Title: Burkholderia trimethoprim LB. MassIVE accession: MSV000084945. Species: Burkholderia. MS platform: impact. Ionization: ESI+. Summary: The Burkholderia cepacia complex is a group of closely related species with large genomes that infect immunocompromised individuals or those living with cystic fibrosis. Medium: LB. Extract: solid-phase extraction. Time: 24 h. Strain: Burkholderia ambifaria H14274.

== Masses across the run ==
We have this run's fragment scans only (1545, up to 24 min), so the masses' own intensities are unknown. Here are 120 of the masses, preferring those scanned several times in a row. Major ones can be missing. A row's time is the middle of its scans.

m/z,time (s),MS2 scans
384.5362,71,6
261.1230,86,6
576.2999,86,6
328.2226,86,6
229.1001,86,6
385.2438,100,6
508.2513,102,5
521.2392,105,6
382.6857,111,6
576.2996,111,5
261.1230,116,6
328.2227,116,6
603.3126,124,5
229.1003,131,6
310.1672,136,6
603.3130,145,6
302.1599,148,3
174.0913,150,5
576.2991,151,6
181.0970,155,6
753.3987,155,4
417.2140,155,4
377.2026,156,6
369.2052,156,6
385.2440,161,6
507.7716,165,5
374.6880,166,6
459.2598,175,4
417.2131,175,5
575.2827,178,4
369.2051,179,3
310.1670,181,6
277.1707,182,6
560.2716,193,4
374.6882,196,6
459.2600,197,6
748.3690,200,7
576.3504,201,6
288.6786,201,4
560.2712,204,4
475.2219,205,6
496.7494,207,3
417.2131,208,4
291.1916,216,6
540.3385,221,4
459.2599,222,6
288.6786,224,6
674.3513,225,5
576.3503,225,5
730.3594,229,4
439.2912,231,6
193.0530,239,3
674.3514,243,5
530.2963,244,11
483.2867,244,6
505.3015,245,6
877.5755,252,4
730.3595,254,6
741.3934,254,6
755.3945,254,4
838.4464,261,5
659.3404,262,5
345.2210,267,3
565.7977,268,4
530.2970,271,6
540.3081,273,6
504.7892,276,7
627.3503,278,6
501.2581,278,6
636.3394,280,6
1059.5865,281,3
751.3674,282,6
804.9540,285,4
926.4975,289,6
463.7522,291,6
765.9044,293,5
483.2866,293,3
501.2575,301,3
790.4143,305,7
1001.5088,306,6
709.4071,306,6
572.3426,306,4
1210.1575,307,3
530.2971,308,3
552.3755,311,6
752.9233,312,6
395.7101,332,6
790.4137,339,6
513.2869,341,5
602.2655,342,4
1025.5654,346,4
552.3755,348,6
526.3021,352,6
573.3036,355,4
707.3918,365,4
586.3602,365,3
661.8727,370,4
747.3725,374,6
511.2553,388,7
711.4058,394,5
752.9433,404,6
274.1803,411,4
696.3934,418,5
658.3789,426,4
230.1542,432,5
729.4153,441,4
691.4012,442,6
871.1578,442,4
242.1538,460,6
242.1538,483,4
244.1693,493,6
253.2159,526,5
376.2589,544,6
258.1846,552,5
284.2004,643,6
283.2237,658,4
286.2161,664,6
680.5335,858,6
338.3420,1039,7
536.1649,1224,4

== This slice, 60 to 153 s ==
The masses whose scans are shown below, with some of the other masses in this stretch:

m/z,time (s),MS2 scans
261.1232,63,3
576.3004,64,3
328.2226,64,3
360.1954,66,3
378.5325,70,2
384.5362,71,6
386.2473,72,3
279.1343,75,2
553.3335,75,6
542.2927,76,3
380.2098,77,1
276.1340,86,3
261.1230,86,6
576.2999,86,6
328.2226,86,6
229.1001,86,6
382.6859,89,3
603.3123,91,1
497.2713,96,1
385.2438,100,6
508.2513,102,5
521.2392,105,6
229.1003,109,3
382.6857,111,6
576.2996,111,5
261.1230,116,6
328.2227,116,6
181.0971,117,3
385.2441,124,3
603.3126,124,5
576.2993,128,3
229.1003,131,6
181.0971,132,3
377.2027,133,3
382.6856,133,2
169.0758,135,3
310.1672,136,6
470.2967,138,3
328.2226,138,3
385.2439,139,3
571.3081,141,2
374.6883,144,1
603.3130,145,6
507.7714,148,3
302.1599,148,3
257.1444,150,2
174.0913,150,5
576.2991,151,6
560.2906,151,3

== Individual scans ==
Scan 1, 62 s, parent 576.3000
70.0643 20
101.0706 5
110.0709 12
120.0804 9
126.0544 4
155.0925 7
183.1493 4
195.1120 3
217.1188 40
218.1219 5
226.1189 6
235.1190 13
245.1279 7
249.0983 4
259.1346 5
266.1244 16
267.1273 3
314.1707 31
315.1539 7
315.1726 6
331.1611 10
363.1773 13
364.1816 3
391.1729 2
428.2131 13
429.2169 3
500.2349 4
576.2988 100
Tentative composition C23H42N7O10+. The call may need more than this one scan. (p = 0.69).
Assigned peaks: 70.0643: C4H8N+; 101.0706: C4H9N2O+; 110.0709: C5H8N3+; 120.0804: C8H10N+; 126.0544: C6H8NO2+; 155.0925: C6H11N4O+; 195.1120: C10H15N2O2+; 226.1189: C10H16N3O3+; 235.1190: C11H15N4O2+; 245.1279: C14H17N2O2+; 249.0983: C11H13N4O3+; 266.1244: C11H16N5O3+; 315.1539: C14H23N2O6+; 331.1611: C13H23N4O6+; 363.1773: C18H25N3O5+•; 428.2131: C18H30N5O7+; 500.2349: C21H34N5O9+ (C2H8N2O lost); 576.2988: precursor

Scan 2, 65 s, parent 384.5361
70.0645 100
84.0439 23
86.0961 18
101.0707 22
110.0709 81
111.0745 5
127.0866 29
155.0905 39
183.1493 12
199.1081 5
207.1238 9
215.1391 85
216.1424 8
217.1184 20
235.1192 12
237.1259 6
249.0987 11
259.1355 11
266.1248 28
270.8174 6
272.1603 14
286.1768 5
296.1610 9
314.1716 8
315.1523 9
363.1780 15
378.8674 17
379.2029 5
Fragments with one fitting formula: 127.0866 C6H11N2O+, 110.0709 C5H8N3+, 101.0707 C4H9N2O+, 86.0961 C5H12N+, 84.0439 C4H6NO+, 70.0645 C4H8N+. Commonly read as 110.0709 (histidine immonium), 86.0961 (leucine or isoleucine immonium), 84.0439 (glutamate or glutamine fragment), though other structures fit. Formula: undetermined. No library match.

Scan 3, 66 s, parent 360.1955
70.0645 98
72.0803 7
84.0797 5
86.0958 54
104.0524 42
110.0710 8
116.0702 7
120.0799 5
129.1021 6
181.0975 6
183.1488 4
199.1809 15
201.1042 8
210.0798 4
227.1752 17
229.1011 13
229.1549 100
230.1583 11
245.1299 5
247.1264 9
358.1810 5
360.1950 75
Likely formula C16H29N3O4S ([M+H]+, ion C16H30N3O4S+). (p = 0.87).
Assigned peaks: 70.0645: C4H8N+; 72.0803: C4H10N+; 84.0797: C5H10N+; 86.0958: C5H12N+; 104.0524: C4H10NS+; 110.0710: C5H8N3+; 116.0702: C5H10NO2+; 120.0799: C8H10N+; 129.1021: C6H13N2O+; 181.0975: C9H13N2O2+; 199.1809: C11H23N2O+; 201.1042: C9H17N2OS+; 210.0798: C7H16NO4S+; 227.1752: C12H23N2O2+; 229.1011: C10H17N2O2S+; 229.1549: C11H21N2O3+; 247.1264: C14H19N2S+; 360.1950: precursor
Ranked candidates for C16H29N3O4S [M+H]+: Met-Pro-Leu, CSCCC(N)C(=O)N1CCCC1C(=O)NC(CC(C)C)C(=O)O 0.20; Met-Pro-Ile, CCC(C)C(NC(=O)C1CCCN1C(=O)C(N)CCSC)C(=O)O 0.17; none of these 0.63

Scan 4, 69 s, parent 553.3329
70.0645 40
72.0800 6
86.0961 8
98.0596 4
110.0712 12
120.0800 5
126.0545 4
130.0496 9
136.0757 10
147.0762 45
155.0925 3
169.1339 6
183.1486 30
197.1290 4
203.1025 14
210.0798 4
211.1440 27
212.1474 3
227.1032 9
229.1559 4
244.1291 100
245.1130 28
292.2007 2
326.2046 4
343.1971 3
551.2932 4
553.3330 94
[M+H]+ of C26H44N6O7; a weak lead is CC(C)CC(N)C(=O)N1CCCC1C(=O)NC(C(=O)N1CCCC1C(=O)NC(CCC(N)=O)C(=O)O)C(C)C or something close to it. (p = 0.53).
Assigned peaks: 70.0645: C4H8N+; 72.0800: C4H10N+; 86.0961: C5H12N+; 110.0712: C5H8N3+; 120.0800: C8H10N+; 130.0496: C5H8NO3+; 136.0757: C8H10NO+; 147.0762: C5H11N2O3+; 169.1339: C9H17N2O+; 211.1440: C11H19N2O2+; 244.1291: C10H18N3O4+; 553.3330: precursor

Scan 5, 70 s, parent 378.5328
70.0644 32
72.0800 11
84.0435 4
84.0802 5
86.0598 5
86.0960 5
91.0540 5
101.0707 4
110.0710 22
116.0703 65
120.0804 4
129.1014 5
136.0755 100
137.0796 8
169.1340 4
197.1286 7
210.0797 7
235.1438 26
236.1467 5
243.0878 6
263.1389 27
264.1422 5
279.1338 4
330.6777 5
Fragments with one fitting formula: 136.0755 C8H10NO+, 116.0703 C5H10NO2+, 110.0710 C5H8N3+, 72.0800 C4H10N+, 70.0644 C4H8N+. Commonly read as 136.0755 (tyrosine immonium), 110.0710 (histidine immonium), 70.0644 (proline immonium), though other structures fit. Formula: undetermined. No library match.

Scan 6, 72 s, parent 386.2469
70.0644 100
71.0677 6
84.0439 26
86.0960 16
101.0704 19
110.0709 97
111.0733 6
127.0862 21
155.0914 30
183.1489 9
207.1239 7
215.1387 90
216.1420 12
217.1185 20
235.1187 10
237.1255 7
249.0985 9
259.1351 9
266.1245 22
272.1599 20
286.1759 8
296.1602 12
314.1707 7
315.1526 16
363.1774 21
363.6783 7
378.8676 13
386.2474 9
Fragments with one fitting formula: 127.0862 C6H11N2O+, 110.0709 C5H8N3+, 101.0704 C4H9N2O+, 86.0960 C5H12N+, 84.0439 C4H6NO+, 70.0644 C4H8N+. Commonly read as 110.0709 (histidine immonium), 86.0960 (leucine or isoleucine immonium), 84.0439 (glutamate or glutamine fragment), though other structures fit. Candidate ion formulas, none certain: C19H36N3O3S+ 0.17. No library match.

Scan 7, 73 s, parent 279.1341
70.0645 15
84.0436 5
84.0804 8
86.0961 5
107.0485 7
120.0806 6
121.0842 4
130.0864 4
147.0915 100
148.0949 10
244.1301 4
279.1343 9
[M+H]+ of C14H18N2O4, probably alpha-ribazole, Cc1cc2ncn(C3OC(CO)C(O)C3O)c2cc1C. (p = 0.80).
Assigned peaks: 70.0645: C4H8N+; 84.0436: C4H6NO+; 84.0804: C5H10N+; 86.0961: C5H12N+; 107.0485: C7H7O+; 120.0806: C8H10N+; 147.0915: C9H11N2+; 279.1343: precursor
Ranked candidates for C14H18N2O4 [M+H]+: alpha-ribazole, Cc1cc2ncn(C3OC(CO)C(O)C3O)c2cc1C 0.80; none of these 0.20

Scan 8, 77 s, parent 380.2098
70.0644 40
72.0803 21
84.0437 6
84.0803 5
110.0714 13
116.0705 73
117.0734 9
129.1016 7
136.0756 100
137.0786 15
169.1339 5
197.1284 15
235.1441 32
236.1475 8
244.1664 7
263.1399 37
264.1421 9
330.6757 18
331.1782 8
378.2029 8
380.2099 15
Fragments with one fitting formula: 136.0756 C8H10NO+, 116.0705 C5H10NO2+, 84.0803 C5H10N+, 84.0437 C4H6NO+, 72.0803 C4H10N+, 70.0644 C4H8N+. Commonly read as 136.0756 (tyrosine immonium), 70.0644 (proline immonium), though other structures fit. Formula: undetermined. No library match.

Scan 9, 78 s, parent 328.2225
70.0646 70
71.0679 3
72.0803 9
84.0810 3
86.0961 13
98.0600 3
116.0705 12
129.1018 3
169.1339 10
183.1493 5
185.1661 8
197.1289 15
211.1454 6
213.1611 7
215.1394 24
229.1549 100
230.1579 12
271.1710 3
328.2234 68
[M+H]+ of C16H29N3O4; a weak lead is Diprotin B, CC(C)CC(NC(=O)C1CCCN1C(=O)C(N)C(C)C)C(=O)O or something close to it. (p = 0.52). Class: Carboxylic acids and derivatives.
Assigned peaks: 70.0646: C4H8N+; 72.0803: C4H10N+; 86.0961: C5H12N+; 116.0705: C5H10NO2+; 169.1339: C9H17N2O+; 197.1289: C10H17N2O2+; 215.1394: C10H19N2O3+; 229.1549: C11H21N2O3+ (C5H9NO lost); 328.2234: precursor
Ranked candidates for C16H29N3O4 [M+H]+: Diprotin B, CC(C)CC(NC(=O)C1CCCN1C(=O)C(N)C(C)C)C(=O)O 0.30; CCC(C)C(NC(=O)C1CCCN1C(=O)C(N)C(C)C)C(=O)O 0.11; none of these 0.59

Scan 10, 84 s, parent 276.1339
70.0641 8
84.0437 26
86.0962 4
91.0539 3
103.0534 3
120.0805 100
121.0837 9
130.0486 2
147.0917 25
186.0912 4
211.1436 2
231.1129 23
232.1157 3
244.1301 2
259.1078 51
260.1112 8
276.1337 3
[M+H]+ of C14H17N3O3; probably Cyclo(S-Phe-S-Gln), NC(=O)CCC1NC(=O)C(Cc2ccccc2)NC1=O or a near isomer. (p = 0.70).
Assigned peaks: 70.0641: C4H8N+; 84.0437: C4H6NO+; 120.0805: C8H10N+; 147.0917: C9H11N2+; 186.0912: C12H12NO+ (C2H6N2O2 lost); 231.1129: C13H15N2O2+ (CH3NO lost); 259.1078: C14H15N2O3+ (NH3 lost); 276.1337: precursor

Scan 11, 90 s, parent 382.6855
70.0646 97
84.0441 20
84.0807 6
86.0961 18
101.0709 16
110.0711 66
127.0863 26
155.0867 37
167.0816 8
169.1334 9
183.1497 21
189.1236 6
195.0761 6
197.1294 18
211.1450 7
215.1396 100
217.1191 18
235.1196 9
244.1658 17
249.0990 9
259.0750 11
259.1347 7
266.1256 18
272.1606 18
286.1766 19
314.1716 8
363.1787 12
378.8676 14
Fragments with one fitting formula: 169.1334 C9H17N2O+, 127.0863 C6H11N2O+, 110.0711 C5H8N3+, 101.0709 C4H9N2O+, 86.0961 C5H12N+, 84.0807 C5H10N+, 84.0441 C4H6NO+, 70.0646 C4H8N+. Commonly read as 110.0711 (histidine immonium), 86.0961 (leucine or isoleucine immonium), 84.0441 (glutamate or glutamine fragment), though other structures fit. Formula: undetermined. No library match.

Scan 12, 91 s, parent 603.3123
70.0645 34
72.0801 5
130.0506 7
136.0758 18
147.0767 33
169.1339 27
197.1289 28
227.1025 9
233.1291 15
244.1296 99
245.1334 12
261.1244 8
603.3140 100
[M+H]+ of C29H42N6O8; probably CC(C)C(N)C(=O)N1CCCC1C(=O)NC(Cc1ccc(O)cc1)C(=O)N1CCCC1C(=O)NC(CCC(N)=O)C(=O)O or a near isomer. (p = 0.79). Class: Polypeptides.
Assigned peaks: 70.0645: C4H8N+; 72.0801: C4H10N+; 136.0758: C8H10NO+; 147.0767: C5H11N2O3+; 169.1339: C9H17N2O+; 197.1289: C10H17N2O2+; 603.3140: precursor

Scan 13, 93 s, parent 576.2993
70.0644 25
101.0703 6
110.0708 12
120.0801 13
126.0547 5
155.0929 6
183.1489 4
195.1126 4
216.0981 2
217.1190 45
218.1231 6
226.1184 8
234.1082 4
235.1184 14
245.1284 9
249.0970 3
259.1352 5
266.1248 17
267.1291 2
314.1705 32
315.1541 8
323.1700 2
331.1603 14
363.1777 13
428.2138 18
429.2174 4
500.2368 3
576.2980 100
Tentative composition C28H42N5O8+. A better scan would help confirm this. (p = 0.71).
Assigned peaks: 70.0644: C4H8N+; 101.0703: C4H9N2O+; 110.0708: C5H8N3+; 120.0801: C8H10N+; 126.0547: C6H8NO2+; 155.0929: C6H11N4O+; 195.1126: C10H15N2O2+; 216.0981: C8H14N3O4+; 226.1184: C10H16N3O3+; 234.1082: C8H16N3O5+; 235.1184: C11H15N4O2+; 245.1284: C14H17N2O2+; 259.1352: C19H17N+•; 266.1248: C11H16N5O3+; 314.1705: C14H24N3O5+; 315.1541: C14H23N2O6+; 331.1603: C13H23N4O6+; 428.2138: C18H30N5O7+; 500.2368: C26H34N3O7+ (C2H8N2O lost); 576.2980: precursor

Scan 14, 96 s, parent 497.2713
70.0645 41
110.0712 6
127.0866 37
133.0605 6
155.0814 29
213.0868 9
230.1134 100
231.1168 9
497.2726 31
[M+H]+ of C22H36N6O7; a weak lead is CCC(C)C(NC(=O)C1CCCN1C(=O)CN)C(=O)N1CCCC1C(=O)NC(CC(N)=O)C(=O)O or something close to it. (p = 0.52). Class: Polypeptides.
Assigned peaks: 70.0645: C4H8N+; 110.0712: C5H8N3+; 127.0866: C6H11N2O+; 133.0605: C4H9N2O3+; 155.0814: C7H11N2O2+; 230.1134: C9H16N3O4+; 497.2726: precursor
Ranked candidates for C22H36N6O7 [M+H]+: CCC(C)C(NC(=O)C1CCCN1C(=O)CN)C(=O)N1CCCC1C(=O)NC(CC(N)=O)C(=O)O 0.20; CC(C)CC(NC(=O)C1CCCN1C(=O)CN)C(=O)N1CCCC1C(=O)NC(CC(N)=O)C(=O)O (in silico) 0.06; none of these 0.74

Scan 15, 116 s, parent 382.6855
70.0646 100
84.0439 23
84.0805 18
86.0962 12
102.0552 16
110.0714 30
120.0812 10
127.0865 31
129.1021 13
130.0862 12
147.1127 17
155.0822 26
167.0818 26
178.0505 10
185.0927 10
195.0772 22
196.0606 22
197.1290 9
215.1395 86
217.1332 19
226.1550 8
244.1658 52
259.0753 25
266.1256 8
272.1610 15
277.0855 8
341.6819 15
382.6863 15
Fragments with one fitting formula: 147.1127 C6H15N2O2+, 130.0862 C6H12NO2+, 129.1021 C6H13N2O+, 127.0865 C6H11N2O+, 120.0812 C8H10N+, 102.0552 C4H8NO2+, 86.0962 C5H12N+, 84.0805 C5H10N+, 84.0439 C4H6NO+, 70.0646 C4H8N+. Commonly read as 84.0805 (lysine or pipecolate immonium), 84.0439 (glutamate or glutamine fragment), 70.0646 (proline immonium), though other structures fit. Formula: undetermined. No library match.

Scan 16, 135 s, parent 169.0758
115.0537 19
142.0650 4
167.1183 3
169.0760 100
Tentatively Norharman, c1ccc2c(c1)[nH]c1cnccc12 (C11H8N2, [M+H]+). (p = 0.55).
Assigned peaks: 115.0537: C9H7+ (C2H2N2 lost); 142.0650: C10H8N+ (HCN lost); 169.0760: precursor
Ranked candidates for C11H8N2 [M+H]+: Norharman, c1ccc2c(c1)[nH]c1cnccc12 0.55; 5-Carboline, c1ccc2c(c1)[nH]c1ccncc12 0.04; none of these 0.41

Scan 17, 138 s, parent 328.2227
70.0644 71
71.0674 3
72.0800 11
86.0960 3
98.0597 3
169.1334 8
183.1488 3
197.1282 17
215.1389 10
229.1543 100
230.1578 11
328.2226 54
[M+H]+ of C16H29N3O4; a weak lead is Diprotin B, CC(C)CC(NC(=O)C1CCCN1C(=O)C(N)C(C)C)C(=O)O or something close to it. (p = 0.52). Class: Carboxylic acids and derivatives.
Assigned peaks: 70.0644: C4H8N+; 72.0800: C4H10N+; 169.1334: C9H17N2O+; 197.1282: C10H17N2O2+; 215.1389: C10H19N2O3+; 229.1543: C11H21N2O3+ (C5H9NO lost); 328.2226: precursor
Ranked candidates for C16H29N3O4 [M+H]+: Diprotin B, CC(C)CC(NC(=O)C1CCCN1C(=O)C(N)C(C)C)C(=O)O 0.30; CCC(C)C(NC(=O)C1CCCN1C(=O)C(N)C(C)C)C(=O)O 0.11; none of these 0.59

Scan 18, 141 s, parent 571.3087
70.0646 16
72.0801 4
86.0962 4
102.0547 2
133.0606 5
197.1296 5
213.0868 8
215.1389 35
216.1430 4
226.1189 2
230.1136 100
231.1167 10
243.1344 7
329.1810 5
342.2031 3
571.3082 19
[M+H]+ of C25H42N6O9; a weak lead is CCC(C)C(NC(=O)C(N)CCC(=O)O)C(=O)NC(C(=O)N1CCCC1C(=O)NC(CC(N)=O)C(=O)O)C(C)C or something close to it. A better scan would help confirm this. (p = 0.52).
Assigned peaks: 70.0646: C4H8N+; 86.0962: C5H12N+; 133.0606: C4H9N2O3+; 215.1389: C10H19N2O3+; 230.1136: C9H16N3O4+; 571.3082: precursor
Ranked candidates for C25H42N6O9 [M+H]+: CCC(C)C(NC(=O)C(N)CCC(=O)O)C(=O)NC(C(=O)N1CCCC1C(=O)NC(CC(N)=O)C(=O)O)C(C)C 0.35; none of these 0.65

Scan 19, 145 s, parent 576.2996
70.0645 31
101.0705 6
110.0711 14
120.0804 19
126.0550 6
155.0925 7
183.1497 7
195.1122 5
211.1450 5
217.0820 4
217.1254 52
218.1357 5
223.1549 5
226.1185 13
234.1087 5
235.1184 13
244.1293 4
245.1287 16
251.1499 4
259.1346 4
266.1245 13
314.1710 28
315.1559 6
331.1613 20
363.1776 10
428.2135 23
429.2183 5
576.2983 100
Tentative composition C23H42N7O10+. The call may need more than this one scan. (p = 0.71).
Assigned peaks: 70.0645: C4H8N+; 101.0705: C4H9N2O+; 110.0711: C5H8N3+; 120.0804: C8H10N+; 126.0550: C6H8NO2+; 155.0925: C6H11N4O+; 195.1122: C10H15N2O2+; 223.1549: C11H19N4O+; 226.1185: C10H16N3O3+; 235.1184: C11H15N4O2+; 245.1287: C14H17N2O2+; 251.1499: C12H19N4O2+; 266.1245: C11H16N5O3+; 315.1559: C15H19N6O2+; 331.1613: C13H23N4O6+; 428.2135: C18H30N5O7+; 576.2983: precursor

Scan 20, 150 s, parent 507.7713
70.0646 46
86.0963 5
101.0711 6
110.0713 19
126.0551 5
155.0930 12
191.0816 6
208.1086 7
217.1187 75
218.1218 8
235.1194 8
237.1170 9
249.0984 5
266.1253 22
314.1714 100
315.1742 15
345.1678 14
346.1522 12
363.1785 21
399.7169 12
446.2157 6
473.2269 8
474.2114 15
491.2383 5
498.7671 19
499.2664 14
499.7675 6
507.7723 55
Fragments with one fitting formula: 101.0711 C4H9N2O+, 70.0646 C4H8N+. Commonly read as 70.0646 (proline immonium), though other structures fit. Formula: undetermined. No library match.

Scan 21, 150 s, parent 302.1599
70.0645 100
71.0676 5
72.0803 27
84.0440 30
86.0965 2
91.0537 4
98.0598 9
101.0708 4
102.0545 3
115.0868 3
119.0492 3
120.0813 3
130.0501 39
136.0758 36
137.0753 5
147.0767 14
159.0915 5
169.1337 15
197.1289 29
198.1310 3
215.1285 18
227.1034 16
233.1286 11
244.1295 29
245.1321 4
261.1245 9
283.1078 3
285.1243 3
Fragments with one fitting formula: 169.1337 C9H17N2O+, 159.0915 C10H11N2+, 136.0758 C8H10NO+, 130.0501 C5H8NO3+, 98.0598 C5H8NO+, 84.0440 C4H6NO+, 72.0803 C4H10N+, 70.0645 C4H8N+. Commonly read as 136.0758 (tyrosine immonium), 84.0440 (glutamate or glutamine fragment), 70.0645 (proline immonium), though other structures fit. Formula: undetermined. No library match.

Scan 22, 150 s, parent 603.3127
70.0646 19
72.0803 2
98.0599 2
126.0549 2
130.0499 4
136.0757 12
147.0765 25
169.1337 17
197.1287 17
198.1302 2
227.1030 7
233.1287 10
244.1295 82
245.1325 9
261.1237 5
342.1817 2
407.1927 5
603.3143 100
[M+H]+ of C29H42N6O8; probably CC(C)C(N)C(=O)N1CCCC1C(=O)NC(Cc1ccc(O)cc1)C(=O)N1CCCC1C(=O)NC(CCC(N)=O)C(=O)O or a near isomer. (p = 0.79). Class: Polypeptides.
Assigned peaks: 70.0646: C4H8N+; 130.0499: C5H8NO3+; 136.0757: C8H10NO+; 147.0765: C5H11N2O3+; 169.1337: C9H17N2O+; 197.1287: C10H17N2O2+; 233.1287: C13H17N2O2+; 244.1295: C10H18N3O4+; 261.1237: C14H17N2O3+; 603.3143: precursor

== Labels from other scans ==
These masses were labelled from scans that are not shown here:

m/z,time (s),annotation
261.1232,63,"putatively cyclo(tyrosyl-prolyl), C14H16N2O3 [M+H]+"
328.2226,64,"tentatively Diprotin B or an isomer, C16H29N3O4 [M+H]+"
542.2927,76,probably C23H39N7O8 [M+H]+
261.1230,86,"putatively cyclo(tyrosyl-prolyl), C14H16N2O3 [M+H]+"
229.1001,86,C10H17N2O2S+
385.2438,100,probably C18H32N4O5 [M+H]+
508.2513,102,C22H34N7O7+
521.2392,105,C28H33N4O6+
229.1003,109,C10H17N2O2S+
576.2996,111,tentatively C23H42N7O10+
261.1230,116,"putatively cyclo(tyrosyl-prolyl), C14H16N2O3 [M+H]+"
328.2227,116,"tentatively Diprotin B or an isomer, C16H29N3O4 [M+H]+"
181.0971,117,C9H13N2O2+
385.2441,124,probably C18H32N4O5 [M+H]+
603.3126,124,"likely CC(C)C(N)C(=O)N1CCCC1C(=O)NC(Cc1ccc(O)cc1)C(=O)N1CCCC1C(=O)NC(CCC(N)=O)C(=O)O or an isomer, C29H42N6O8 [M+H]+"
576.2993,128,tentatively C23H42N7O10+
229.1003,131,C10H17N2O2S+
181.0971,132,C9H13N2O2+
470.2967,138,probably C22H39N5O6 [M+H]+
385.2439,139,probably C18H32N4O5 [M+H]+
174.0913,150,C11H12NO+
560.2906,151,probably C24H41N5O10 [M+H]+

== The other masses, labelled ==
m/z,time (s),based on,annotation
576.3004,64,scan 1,tentatively C23H42N7O10+
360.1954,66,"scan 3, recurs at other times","probably C16H29N3O4S [M+H]+ (perhaps background, or a peak's tail)"
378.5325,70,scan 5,unknown
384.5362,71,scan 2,unknown
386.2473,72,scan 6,unknown
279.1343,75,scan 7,"likely alpha-ribazole, C14H18N2O4 [M+H]+"
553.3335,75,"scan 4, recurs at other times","tentatively CC(C)CC(N)C(=O)N1CCCC1C(=O)NC(C(=O)N1CCCC1C(=O)NC(CCC(N)=O)C(=O)O)C(C)C or an isomer, C26H44N6O7 [M+H]+ (perhaps background, or a peak's tail)"
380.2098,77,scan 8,unknown
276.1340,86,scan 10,"likely Cyclo(S-Phe-S-Gln) or an isomer, C14H17N3O3 [M+H]+"
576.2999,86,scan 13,tentatively C28H42N5O8+
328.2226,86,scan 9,"tentatively Diprotin B or an isomer, C16H29N3O4 [M+H]+"
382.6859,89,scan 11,unknown
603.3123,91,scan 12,"likely CC(C)C(N)C(=O)N1CCCC1C(=O)NC(Cc1ccc(O)cc1)C(=O)N1CCCC1C(=O)NC(CCC(N)=O)C(=O)O or an isomer, C29H42N6O8 [M+H]+"
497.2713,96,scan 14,"tentatively CCC(C)C(NC(=O)C1CCCN1C(=O)CN)C(=O)N1CCCC1C(=O)NC(CC(N)=O)C(=O)O or an isomer, C22H36N6O7 [M+H]+"
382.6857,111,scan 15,unknown
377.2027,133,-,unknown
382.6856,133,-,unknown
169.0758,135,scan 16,"tentatively Norharman, C11H8N2 [M+H]+"
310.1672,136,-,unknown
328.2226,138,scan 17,"tentatively Diprotin B or an isomer, C16H29N3O4 [M+H]+"
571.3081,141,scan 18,"tentatively CCC(C)C(NC(=O)C(N)CCC(=O)O)C(=O)NC(C(=O)N1CCCC1C(=O)NC(CC(N)=O)C(=O)O)C(C)C or an isomer, C25H42N6O9 [M+H]+"
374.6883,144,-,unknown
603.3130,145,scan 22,"likely CC(C)C(N)C(=O)N1CCCC1C(=O)NC(Cc1ccc(O)cc1)C(=O)N1CCCC1C(=O)NC(CCC(N)=O)C(=O)O or an isomer, C29H42N6O8 [M+H]+"
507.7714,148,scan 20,unknown
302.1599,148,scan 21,unknown
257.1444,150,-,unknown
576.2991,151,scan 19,tentatively C23H42N7O10+